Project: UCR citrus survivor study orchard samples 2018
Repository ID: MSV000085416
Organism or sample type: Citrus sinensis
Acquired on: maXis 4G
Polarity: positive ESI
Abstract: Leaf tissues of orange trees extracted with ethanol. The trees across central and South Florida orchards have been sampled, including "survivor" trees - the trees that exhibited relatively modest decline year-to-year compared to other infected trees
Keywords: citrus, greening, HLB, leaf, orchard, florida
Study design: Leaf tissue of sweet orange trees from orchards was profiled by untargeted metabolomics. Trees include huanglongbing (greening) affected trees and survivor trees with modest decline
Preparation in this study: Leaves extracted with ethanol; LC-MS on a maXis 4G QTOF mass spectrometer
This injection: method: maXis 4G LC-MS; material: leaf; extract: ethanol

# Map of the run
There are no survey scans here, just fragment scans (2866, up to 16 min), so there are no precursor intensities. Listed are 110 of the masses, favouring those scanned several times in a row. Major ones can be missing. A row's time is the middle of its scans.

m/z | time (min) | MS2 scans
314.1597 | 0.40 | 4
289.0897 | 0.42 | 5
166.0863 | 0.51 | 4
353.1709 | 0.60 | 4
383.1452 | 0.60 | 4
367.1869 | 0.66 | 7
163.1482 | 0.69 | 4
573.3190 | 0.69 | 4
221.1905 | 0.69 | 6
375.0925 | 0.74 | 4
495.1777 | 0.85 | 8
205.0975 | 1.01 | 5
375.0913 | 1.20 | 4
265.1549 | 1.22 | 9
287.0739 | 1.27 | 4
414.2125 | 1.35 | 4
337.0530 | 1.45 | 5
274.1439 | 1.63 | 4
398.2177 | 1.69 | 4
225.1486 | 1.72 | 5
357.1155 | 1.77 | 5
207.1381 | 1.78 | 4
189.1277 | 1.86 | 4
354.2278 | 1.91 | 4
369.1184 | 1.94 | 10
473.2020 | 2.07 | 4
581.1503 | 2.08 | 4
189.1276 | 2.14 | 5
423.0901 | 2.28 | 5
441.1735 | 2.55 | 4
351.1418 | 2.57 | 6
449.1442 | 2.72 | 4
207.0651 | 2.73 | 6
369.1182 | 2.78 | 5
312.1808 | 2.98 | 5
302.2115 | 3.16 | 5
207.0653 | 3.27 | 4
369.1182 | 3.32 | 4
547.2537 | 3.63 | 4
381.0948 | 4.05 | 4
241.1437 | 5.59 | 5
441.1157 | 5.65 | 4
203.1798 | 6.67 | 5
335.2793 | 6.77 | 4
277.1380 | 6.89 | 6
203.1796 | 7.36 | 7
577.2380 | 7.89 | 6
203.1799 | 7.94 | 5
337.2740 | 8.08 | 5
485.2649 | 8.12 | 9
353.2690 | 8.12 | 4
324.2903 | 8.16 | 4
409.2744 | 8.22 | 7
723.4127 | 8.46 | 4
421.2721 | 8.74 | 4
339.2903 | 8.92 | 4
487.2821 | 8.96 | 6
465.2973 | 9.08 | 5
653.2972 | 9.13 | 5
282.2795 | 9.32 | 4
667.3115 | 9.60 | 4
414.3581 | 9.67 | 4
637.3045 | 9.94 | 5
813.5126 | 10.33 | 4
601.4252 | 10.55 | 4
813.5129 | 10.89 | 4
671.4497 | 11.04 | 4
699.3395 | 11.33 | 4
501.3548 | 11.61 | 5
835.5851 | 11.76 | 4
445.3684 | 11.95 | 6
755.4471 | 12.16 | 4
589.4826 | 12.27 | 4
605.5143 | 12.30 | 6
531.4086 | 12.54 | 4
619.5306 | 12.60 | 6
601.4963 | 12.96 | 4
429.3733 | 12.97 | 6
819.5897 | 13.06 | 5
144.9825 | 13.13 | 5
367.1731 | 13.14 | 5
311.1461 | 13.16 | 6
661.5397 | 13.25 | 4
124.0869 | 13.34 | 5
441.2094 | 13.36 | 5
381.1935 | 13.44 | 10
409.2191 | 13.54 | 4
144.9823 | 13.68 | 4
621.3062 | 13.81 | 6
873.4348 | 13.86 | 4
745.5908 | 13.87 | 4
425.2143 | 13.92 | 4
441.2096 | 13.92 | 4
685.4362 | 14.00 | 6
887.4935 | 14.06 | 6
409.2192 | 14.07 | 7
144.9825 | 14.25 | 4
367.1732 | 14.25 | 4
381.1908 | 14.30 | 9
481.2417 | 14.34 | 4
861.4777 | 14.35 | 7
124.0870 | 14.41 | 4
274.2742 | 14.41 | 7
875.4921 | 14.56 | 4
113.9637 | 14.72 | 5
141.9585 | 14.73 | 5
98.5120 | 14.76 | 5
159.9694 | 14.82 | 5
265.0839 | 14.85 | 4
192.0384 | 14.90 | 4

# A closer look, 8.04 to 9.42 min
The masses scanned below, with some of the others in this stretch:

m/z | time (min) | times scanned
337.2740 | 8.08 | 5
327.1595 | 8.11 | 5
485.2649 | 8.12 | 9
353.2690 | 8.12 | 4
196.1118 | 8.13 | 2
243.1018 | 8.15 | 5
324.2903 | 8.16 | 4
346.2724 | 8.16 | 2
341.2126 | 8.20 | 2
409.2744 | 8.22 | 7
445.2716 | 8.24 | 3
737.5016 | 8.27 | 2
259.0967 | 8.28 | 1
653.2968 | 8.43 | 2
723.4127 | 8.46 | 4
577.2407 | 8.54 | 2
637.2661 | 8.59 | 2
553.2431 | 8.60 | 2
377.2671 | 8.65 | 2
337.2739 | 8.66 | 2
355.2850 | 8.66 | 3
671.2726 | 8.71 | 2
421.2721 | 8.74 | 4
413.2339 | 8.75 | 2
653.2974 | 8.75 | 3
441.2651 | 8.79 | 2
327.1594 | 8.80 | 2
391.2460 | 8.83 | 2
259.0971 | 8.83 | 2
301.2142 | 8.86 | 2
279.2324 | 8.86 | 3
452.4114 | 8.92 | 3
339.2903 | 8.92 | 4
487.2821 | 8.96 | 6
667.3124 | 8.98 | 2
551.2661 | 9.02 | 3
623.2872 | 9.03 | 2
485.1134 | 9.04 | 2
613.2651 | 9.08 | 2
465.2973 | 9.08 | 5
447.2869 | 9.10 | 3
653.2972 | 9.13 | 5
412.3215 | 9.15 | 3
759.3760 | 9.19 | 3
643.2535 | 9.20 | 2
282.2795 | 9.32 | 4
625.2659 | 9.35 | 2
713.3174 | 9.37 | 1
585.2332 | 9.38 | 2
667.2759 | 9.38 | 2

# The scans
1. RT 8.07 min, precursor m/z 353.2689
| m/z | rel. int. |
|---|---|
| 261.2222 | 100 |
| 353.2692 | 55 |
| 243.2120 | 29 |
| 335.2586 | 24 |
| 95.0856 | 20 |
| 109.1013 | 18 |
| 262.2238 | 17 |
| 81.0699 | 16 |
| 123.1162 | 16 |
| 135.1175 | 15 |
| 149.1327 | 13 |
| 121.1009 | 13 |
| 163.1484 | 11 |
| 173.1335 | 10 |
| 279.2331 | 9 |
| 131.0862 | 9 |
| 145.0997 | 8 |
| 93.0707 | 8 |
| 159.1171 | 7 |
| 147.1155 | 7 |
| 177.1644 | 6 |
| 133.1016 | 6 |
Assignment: Ion C21H37O4+, likely [M+H]+ of C21H36O4; structure open. Class: Fatty Acyls.
Peak formulas, by exact mass: 81.0699: C6H9+; 93.0707: C7H9+; 95.0856: C7H11+; 109.1013: C8H13+; 121.1009: C9H13+; 123.1162: C9H15+; 131.0862: C10H11+; 133.1016: C10H13+; 135.1175: C10H15+; 149.1327: C11H17+; 159.1171: C12H15+; 163.1484: C12H19+; 177.1644: C13H21+; 261.2222: C18H29O+; 335.2586: C21H35O3+; 353.2692: C21H37O4+ (precursor)

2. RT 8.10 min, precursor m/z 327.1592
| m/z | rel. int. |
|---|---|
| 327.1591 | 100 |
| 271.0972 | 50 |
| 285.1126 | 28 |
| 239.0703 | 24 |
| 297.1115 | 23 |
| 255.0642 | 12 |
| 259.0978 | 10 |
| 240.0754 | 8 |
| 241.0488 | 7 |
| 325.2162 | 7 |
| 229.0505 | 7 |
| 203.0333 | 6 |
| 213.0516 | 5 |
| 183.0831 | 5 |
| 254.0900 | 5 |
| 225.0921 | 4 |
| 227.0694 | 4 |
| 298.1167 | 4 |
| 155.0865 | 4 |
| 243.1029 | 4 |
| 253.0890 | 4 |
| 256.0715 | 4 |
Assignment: Ion C20H23O4+, likely [M+H]+ of C20H22O4; structure open.
Structure candidates for C20H22O4 [M+H]+, most likely first: Dentatin, C=CC(C)(C)c1c2c(c(OC)c3ccc(=O)oc13)C=CC(C)(C)O2: 0.29; C=CC(C)(C)c1c(OC)c2c(c3ccc(=O)oc13)OC(C)(C)C=C2: 0.17; something else: 0.54
Peak formulas, by exact mass: 203.0333: C11H7O4+; 227.0694: C14H11O3+; 239.0703: C15H11O3+; 241.0488: C14H9O4+; 255.0642: C15H11O4+; 271.0972: C16H15O4+; 285.1126: C17H17O4+; 297.1115: C18H17O4+; 327.1591: C20H23O4+ (precursor)

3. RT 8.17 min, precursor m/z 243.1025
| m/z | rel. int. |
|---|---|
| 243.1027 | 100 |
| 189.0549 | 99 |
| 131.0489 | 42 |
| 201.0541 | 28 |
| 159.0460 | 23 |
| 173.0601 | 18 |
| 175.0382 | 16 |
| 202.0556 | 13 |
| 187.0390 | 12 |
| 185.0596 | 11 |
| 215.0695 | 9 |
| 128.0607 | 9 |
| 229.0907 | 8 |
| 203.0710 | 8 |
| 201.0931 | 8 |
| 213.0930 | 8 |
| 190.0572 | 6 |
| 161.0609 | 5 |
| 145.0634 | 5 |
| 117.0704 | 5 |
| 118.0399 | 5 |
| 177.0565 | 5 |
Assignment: Composition C15H15O3+; not identified further. Class: Coumarins and derivatives.
Peak formulas, by exact mass: 117.0704: C9H9+; 131.0489: C9H7O+; 173.0601: C11H9O2+; 175.0382: C10H7O3+; 185.0596: C12H9O2+; 187.0390: C11H7O3+; 189.0549: C11H9O3+; 201.0541: C12H9O3+; 203.0710: C12H11O3+; 215.0695: C13H11O3+; 243.1027: C15H15O3+ (precursor)

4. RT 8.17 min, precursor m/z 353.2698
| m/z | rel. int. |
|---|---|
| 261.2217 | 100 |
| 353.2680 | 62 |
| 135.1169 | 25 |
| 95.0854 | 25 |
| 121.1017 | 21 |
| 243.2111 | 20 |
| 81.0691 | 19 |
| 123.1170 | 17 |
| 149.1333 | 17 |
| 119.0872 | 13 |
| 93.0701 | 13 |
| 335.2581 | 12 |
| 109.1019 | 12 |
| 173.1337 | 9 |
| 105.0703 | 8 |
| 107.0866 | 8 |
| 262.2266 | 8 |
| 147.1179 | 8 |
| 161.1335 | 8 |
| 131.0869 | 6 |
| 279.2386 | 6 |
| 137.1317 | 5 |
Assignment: [M+H]+ of MG 18:3, C21H36O4.
Peak formulas, by exact mass: 81.0691: C6H9+; 93.0701: C7H9+; 95.0854: C7H11+; 105.0703: C8H9+; 109.1019: C8H13+; 121.1017: C9H13+; 123.1170: C9H15+; 135.1169: C10H15+; 137.1317: C10H17+; 149.1333: C11H17+; 243.2111: C18H27+; 261.2217: C18H29O+; 335.2581: C21H35O3+; 353.2680: C21H37O4+ (precursor)

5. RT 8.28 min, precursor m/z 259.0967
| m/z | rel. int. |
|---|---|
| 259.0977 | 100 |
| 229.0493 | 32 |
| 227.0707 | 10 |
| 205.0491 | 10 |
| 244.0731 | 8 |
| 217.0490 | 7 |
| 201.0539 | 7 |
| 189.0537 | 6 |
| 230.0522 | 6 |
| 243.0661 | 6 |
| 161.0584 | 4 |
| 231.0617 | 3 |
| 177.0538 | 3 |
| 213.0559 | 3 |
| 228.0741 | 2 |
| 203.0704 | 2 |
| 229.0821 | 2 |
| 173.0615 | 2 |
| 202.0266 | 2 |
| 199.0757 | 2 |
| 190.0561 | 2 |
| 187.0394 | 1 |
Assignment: Composition C15H15O4+; not identified further. Class: Coumarins and derivatives.
Peak formulas, by exact mass: 177.0538: C10H9O3+; 187.0394: C11H7O3+; 189.0537: C11H9O3+; 199.0757: C13H11O2+; 201.0539: C12H9O3+; 203.0704: C12H11O3+; 205.0491: C11H9O4+; 217.0490: C12H9O4+; 227.0707: C14H11O3+; 229.0493: C13H9O4+; 243.0661: C14H11O4+; 244.0731: C14H12O4+•; 259.0977: C15H15O4+ (precursor)

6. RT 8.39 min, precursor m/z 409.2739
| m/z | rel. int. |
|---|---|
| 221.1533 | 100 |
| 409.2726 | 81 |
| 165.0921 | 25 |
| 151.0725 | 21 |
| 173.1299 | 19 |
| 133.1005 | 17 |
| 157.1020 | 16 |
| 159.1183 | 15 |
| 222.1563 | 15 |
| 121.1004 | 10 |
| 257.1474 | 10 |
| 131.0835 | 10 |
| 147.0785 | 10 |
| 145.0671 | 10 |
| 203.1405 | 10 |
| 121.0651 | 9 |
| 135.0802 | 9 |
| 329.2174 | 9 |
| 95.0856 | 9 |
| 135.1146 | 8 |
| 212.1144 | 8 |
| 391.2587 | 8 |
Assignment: Composition C27H37O3+; not identified further.
Peak formulas, by exact mass: 95.0856: C7H11+; 121.0651: C8H9O+; 121.1004: C9H13+; 133.1005: C10H13+; 135.0802: C9H11O+; 157.1020: C12H13+; 221.1533: C14H21O2+; 409.2726: C27H37O3+ (precursor)

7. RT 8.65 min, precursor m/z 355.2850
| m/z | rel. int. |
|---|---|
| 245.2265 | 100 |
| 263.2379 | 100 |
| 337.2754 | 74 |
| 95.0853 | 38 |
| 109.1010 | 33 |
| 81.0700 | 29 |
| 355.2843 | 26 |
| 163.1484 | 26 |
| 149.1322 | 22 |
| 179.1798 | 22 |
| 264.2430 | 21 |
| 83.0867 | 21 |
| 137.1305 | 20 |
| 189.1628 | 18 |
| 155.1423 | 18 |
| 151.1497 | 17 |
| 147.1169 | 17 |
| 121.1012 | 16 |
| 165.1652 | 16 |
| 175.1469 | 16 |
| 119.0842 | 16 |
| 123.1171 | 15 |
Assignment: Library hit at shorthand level: MG 18:2 | C21H38O4 | [M+H]+. Class: monoacylglycerol.
Peak formulas, by exact mass: 81.0700: C6H9+; 95.0853: C7H11+; 109.1010: C8H13+; 121.1012: C9H13+; 123.1171: C9H15+; 147.1169: C11H15+; 149.1322: C11H17+; 155.1423: C10H19O+; 163.1484: C12H19+; 179.1798: C13H23+; 189.1628: C14H21+; 245.2265: C18H29+; 263.2379: C18H31O+; 355.2843: C21H39O4+ (precursor)

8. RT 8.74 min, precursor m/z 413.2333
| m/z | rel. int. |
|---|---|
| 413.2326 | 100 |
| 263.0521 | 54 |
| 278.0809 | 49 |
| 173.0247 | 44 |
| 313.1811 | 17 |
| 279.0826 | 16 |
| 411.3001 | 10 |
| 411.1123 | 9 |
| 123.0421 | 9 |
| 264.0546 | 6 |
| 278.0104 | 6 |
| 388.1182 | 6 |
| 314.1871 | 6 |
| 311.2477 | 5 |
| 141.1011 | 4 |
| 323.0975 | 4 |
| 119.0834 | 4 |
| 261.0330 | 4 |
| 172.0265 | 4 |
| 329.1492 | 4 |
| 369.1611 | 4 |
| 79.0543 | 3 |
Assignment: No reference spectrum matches. No confident formula. Fragments with one fitting formula: 79.0543 C6H7+.

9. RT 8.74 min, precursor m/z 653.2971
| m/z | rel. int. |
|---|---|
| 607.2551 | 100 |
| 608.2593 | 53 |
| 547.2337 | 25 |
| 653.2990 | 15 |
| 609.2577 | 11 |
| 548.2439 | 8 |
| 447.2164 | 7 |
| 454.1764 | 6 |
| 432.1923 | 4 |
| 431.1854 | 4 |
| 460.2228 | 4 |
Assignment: Ion C37H41N4O7+, likely [M+H]+ of C37H40N4O7; structure open. Class: Tetrapyrroles and derivatives.
Peak formulas, by exact mass: 432.1923: C25H26N3O4+; 454.1764: C27H24N3O4+; 460.2228: C27H30N3O4+; 547.2337: C33H31N4O4+; 548.2439: C35H34NO5+; 607.2551: C35H35N4O6+; 653.2990: C37H41N4O7+ (precursor)

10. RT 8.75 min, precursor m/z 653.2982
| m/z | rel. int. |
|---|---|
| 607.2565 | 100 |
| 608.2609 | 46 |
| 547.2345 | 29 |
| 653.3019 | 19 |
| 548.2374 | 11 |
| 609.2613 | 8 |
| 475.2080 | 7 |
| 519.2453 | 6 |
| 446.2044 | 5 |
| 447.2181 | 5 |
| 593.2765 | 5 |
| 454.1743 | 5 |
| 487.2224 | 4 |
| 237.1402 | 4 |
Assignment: Ion C37H41N4O7+, likely [M+H]+ of C37H40N4O7; structure open. Class: Tetrapyrroles and derivatives.
Peak formulas, by exact mass: 454.1743: C27H24N3O4+; 487.2224: C29H31N2O5+; 547.2345: C33H31N4O4+; 593.2765: C35H37N4O5+; 607.2565: C35H35N4O6+; 653.3019: C37H41N4O7+ (precursor)

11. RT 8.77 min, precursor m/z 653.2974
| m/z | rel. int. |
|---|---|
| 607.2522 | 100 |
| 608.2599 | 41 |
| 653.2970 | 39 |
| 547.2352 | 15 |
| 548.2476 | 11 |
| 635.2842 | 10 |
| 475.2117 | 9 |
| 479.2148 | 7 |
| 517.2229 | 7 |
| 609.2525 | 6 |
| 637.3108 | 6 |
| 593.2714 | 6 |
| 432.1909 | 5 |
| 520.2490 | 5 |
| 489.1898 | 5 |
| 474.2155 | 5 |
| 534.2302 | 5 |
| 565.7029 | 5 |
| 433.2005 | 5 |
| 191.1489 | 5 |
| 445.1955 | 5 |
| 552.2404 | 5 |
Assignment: Composition C37H41N4O7+; not identified further. Class: Tetrapyrroles and derivatives.
Peak formulas, by exact mass: 432.1909: C25H26N3O4+; 474.2155: C31H28N3O2+; 479.2148: C27H31N2O6+; 520.2490: C34H34NO4+; 547.2352: C33H31N4O4+; 607.2522: C35H35N4O6+; 608.2599: C35H36N4O6+•; 635.2842: C37H39N4O6+; 653.2970: C37H41N4O7+ (precursor)

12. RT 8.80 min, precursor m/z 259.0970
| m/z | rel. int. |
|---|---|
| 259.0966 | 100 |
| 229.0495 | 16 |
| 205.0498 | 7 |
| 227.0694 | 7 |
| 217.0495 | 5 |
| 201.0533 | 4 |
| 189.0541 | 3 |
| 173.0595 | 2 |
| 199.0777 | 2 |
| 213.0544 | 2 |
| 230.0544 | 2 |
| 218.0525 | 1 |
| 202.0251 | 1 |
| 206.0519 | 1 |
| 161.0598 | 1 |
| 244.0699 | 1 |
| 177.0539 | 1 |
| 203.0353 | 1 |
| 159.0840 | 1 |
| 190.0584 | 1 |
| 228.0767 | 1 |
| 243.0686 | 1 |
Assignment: Composition C15H15O4+; not identified further. Class: Coumarins and derivatives.
Peak formulas, by exact mass: 161.0598: C10H9O2+; 173.0595: C11H9O2+; 177.0539: C10H9O3+; 189.0541: C11H9O3+; 205.0498: C11H9O4+; 213.0544: C13H9O3+; 217.0495: C12H9O4+; 227.0694: C14H11O3+; 229.0495: C13H9O4+; 259.0966: C15H15O4+ (precursor)

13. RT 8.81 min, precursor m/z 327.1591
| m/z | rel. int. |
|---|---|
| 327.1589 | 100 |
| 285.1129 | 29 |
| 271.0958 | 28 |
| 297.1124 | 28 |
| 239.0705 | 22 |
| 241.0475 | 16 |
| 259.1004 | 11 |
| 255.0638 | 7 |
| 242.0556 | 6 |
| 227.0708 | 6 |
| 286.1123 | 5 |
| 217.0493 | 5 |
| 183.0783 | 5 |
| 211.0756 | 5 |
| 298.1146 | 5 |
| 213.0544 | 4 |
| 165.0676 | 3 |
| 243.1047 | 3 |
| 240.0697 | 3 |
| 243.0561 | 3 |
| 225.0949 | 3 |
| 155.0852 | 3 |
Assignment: Ion C20H23O4+, likely [M+H]+ of C20H22O4; structure open.
Structure candidates for C20H22O4 [M+H]+, most likely first: Dentatin, C=CC(C)(C)c1c2c(c(OC)c3ccc(=O)oc13)C=CC(C)(C)O2: 0.29; C=CC(C)(C)c1c(OC)c2c(c3ccc(=O)oc13)OC(C)(C)C=C2: 0.17; something else: 0.54
Peak formulas, by exact mass: 155.0852: C12H11+; 211.0756: C14H11O2+; 213.0544: C13H9O3+; 217.0493: C12H9O4+; 227.0708: C14H11O3+; 239.0705: C15H11O3+; 255.0638: C15H11O4+; 271.0958: C16H15O4+; 285.1129: C17H17O4+; 297.1124: C18H17O4+; 327.1589: C20H23O4+ (precursor)

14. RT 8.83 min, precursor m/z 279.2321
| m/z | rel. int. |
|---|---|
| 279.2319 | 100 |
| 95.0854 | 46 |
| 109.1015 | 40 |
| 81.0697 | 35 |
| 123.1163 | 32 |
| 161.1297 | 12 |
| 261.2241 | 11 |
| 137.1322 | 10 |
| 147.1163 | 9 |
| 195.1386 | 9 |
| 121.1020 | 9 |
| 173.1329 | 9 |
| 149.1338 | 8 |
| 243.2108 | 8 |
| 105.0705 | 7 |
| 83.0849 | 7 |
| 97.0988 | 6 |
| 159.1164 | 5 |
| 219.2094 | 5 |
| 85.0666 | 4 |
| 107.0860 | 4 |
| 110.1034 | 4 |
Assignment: Composition C18H31O2+; not identified further. Class: Fatty Acyls.
Peak formulas, by exact mass: 81.0697: C6H9+; 83.0849: C6H11+; 95.0854: C7H11+; 105.0705: C8H9+; 107.0860: C8H11+; 109.1015: C8H13+; 121.1020: C9H13+; 123.1163: C9H15+; 137.1322: C10H17+; 147.1163: C11H15+; 195.1386: C12H19O2+; 243.2108: C18H27+; 279.2319: C18H31O2+ (precursor)

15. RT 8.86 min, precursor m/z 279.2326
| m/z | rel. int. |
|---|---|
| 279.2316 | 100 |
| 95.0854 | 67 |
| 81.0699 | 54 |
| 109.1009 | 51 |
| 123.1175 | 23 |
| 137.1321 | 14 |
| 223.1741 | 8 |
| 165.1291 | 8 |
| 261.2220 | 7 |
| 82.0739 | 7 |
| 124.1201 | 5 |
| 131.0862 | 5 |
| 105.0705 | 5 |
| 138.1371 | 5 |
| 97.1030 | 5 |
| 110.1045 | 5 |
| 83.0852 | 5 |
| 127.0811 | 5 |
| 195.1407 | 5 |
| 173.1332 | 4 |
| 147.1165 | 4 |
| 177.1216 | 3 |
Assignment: Composition C18H31O2+; not identified further. Class: Fatty Acyls.
Peak formulas, by exact mass: 81.0699: C6H9+; 83.0852: C6H11+; 95.0854: C7H11+; 105.0705: C8H9+; 109.1009: C8H13+; 123.1175: C9H15+; 131.0862: C10H11+; 137.1321: C10H17+; 147.1165: C11H15+; 261.2220: C18H29O+; 279.2316: C18H31O2+ (precursor)

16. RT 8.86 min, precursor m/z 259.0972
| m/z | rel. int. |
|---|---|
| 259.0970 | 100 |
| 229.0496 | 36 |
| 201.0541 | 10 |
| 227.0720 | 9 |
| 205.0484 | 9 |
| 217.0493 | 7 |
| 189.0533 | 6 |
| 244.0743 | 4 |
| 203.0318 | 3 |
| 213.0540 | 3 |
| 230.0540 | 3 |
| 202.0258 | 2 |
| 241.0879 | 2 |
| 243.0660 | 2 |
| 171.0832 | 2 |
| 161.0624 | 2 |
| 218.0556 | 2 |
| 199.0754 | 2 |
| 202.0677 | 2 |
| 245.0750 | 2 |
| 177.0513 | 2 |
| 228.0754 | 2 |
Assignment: Ion C15H15O4+, likely [M+H]+ of C15H14O4; structure open. Class: Coumarins and derivatives.
Structure candidates for C15H14O4 [M+H]+, most likely first: Xanthoxyletin, COc1c2c(cc3oc(=O)ccc13)OC(C)(C)C=C2: 0.24; 5-Methoxyseselin, COc1cc2c(c3oc(=O)ccc13)C=CC(C)(C)O2: 0.07; something else: 0.69
Peak formulas, by exact mass: 199.0754: C13H11O2+; 201.0541: C12H9O3+; 205.0484: C11H9O4+; 213.0540: C13H9O3+; 217.0493: C12H9O4+; 229.0496: C13H9O4+; 243.0660: C14H11O4+; 259.0970: C15H15O4+ (precursor)

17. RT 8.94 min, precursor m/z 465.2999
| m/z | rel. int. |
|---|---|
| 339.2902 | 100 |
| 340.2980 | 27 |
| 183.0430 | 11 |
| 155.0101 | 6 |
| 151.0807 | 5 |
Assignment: Ion C23H46O7P+, likely [M+H]+ of C23H45O7P; structure open. Class: Glycerophospholipids.
Structure candidates for C23H45O7P [M+H]+, most likely first: CCCCCCCCC=CCCCCCCCC(=O)OCC(O)COP(=O)(O)OCC: 0.48; CCCCCCCCC=CCCCCCCCC(=O)OCC(O)COP(=O)(OC)OC: 0.19; something else: 0.33
Peak formulas, by exact mass: 155.0101: C3H8O5P+; 339.2902: C21H39O3+

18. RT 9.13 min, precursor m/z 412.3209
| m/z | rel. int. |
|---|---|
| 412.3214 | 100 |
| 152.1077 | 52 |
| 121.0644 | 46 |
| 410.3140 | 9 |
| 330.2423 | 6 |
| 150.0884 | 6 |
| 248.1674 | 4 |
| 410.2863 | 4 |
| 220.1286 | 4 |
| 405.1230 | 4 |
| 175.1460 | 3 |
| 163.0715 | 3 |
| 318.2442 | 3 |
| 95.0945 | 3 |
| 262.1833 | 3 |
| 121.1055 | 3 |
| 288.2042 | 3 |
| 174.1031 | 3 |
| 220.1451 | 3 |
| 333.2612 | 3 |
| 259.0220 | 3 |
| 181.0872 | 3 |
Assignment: Composition C27H42NO2+; not identified further.
Peak formulas, by exact mass: 121.0644: C8H9O+; 152.1077: C9H14NO+; 330.2423: C21H32NO2+; 412.3214: C27H42NO2+ (precursor)

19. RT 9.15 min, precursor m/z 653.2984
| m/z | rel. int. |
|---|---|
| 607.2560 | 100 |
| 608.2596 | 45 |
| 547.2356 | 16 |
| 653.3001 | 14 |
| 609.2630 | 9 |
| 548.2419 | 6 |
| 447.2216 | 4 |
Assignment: Ion C37H41N4O7+, likely [M+H]+ of C37H40N4O7; structure open. Class: Tetrapyrroles and derivatives.
Peak formulas, by exact mass: 447.2216: C22H31N4O6+; 547.2356: C33H31N4O4+; 607.2560: C35H35N4O6+; 653.3001: C37H41N4O7+ (precursor)

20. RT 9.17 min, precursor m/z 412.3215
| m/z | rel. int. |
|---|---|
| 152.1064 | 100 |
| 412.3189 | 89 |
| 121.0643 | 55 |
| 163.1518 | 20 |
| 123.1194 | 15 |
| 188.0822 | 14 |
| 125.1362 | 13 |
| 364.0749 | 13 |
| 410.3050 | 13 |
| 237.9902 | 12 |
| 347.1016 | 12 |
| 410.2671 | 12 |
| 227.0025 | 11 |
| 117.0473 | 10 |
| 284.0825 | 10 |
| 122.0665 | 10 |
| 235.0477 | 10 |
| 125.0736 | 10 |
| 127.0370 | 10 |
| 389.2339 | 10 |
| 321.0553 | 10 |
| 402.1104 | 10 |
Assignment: Composition C27H42NO2+; not identified further.
Peak formulas, by exact mass: 121.0643: C8H9O+; 152.1064: C9H14NO+; 188.0822: C12H12O2+•; 412.3189: C27H42NO2+ (precursor)

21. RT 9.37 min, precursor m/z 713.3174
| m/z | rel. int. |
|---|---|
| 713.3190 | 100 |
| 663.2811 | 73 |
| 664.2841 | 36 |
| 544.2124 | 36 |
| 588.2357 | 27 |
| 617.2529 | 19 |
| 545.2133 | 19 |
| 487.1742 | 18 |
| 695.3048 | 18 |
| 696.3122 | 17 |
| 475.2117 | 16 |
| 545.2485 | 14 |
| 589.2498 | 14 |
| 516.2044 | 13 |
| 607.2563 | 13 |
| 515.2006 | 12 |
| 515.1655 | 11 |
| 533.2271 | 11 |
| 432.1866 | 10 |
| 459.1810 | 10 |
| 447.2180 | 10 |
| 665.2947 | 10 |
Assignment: C38H40F3N8O3+ fits the precursor's mass; [M+H]+ of C38H39F3N8O3. Structure not assigned.
Peak formulas, by exact mass: 515.1655: C27H21F2N6O3+; 516.2044: C31H26N5O3+; 588.2357: C36H29F3N5+; 663.2811: C37H34F3N8O+; 665.2947: C37H36F3N8O+; 695.3048: C38H38F3N8O2+; 696.3122: C38H39F3N8O2+•; 713.3190: C38H40F3N8O3+ (precursor)

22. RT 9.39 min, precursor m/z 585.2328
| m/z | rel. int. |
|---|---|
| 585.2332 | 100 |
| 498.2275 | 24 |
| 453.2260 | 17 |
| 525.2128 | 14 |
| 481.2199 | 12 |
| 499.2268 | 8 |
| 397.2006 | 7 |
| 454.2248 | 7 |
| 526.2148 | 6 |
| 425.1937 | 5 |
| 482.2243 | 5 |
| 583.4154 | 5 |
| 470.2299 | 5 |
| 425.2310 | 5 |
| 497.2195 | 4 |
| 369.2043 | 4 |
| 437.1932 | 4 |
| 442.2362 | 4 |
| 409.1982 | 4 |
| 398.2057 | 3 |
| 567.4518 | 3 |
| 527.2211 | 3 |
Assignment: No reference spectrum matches. No confident formula. Losses from the precursor: C2H4O2 to 525.2128, C6H8O6 to 409.1982.

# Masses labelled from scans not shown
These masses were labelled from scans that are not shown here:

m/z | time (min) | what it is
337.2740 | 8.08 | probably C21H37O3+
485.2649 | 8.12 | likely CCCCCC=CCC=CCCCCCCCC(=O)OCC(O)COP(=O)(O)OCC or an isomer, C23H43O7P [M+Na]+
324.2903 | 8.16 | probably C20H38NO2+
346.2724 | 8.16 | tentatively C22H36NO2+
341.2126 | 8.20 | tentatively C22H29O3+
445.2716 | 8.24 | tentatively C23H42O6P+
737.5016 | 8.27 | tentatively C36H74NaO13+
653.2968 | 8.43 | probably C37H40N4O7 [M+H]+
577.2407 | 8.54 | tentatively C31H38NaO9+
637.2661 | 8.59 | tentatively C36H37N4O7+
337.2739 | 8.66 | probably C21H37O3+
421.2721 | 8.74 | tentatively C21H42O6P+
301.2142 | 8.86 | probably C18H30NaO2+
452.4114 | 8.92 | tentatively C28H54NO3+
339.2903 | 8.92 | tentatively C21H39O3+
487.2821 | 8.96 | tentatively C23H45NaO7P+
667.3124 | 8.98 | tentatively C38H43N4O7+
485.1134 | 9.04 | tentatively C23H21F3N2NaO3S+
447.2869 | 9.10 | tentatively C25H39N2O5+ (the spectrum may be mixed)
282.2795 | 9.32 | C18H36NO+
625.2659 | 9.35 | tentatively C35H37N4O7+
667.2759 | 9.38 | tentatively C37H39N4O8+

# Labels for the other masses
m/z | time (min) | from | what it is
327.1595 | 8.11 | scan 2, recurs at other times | probably C20H22O4 [M+H]+ (perhaps background, or a peak's tail)
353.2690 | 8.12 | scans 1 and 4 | MG 18:3, C21H36O4 [M+H]+
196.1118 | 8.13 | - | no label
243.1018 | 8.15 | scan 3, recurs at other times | C15H15O3+ (perhaps background, or a peak's tail)
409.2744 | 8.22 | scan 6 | C27H37O3+
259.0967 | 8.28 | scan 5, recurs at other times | C15H15O4+ (perhaps background, or a peak's tail)
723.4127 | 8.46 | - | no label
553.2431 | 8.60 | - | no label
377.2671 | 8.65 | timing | probably [M+Na]+ of the molecule that gives 355.2850 (putatively MG 18:2)
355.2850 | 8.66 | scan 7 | putatively MG 18:2, C21H38O4 [M+H]+
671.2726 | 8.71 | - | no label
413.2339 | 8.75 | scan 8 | no label
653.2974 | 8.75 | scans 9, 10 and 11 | probably C37H40N4O7 [M+H]+
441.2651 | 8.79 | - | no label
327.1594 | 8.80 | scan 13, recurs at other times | probably C20H22O4 [M+H]+ (perhaps background, or a peak's tail)
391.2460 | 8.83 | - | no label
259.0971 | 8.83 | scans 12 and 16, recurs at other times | probably C15H14O4 [M+H]+ (perhaps background, or a peak's tail)
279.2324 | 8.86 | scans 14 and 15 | C18H31O2+
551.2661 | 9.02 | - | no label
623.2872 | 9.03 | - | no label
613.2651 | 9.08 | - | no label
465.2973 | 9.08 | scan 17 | probably C23H45O7P [M+H]+
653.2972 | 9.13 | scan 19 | probably C37H40N4O7 [M+H]+
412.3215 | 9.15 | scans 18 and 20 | C27H42NO2+
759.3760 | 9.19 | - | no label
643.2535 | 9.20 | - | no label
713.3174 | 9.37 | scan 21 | probably C38H39F3N8O3 [M+H]+
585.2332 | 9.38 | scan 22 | no label

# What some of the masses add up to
- At 8.66 min, 2 masses probably come from one molecule, putatively MG 18:2 (C21H38O4): 355.2850 [M+H]+ and 377.2671 [M+Na]+.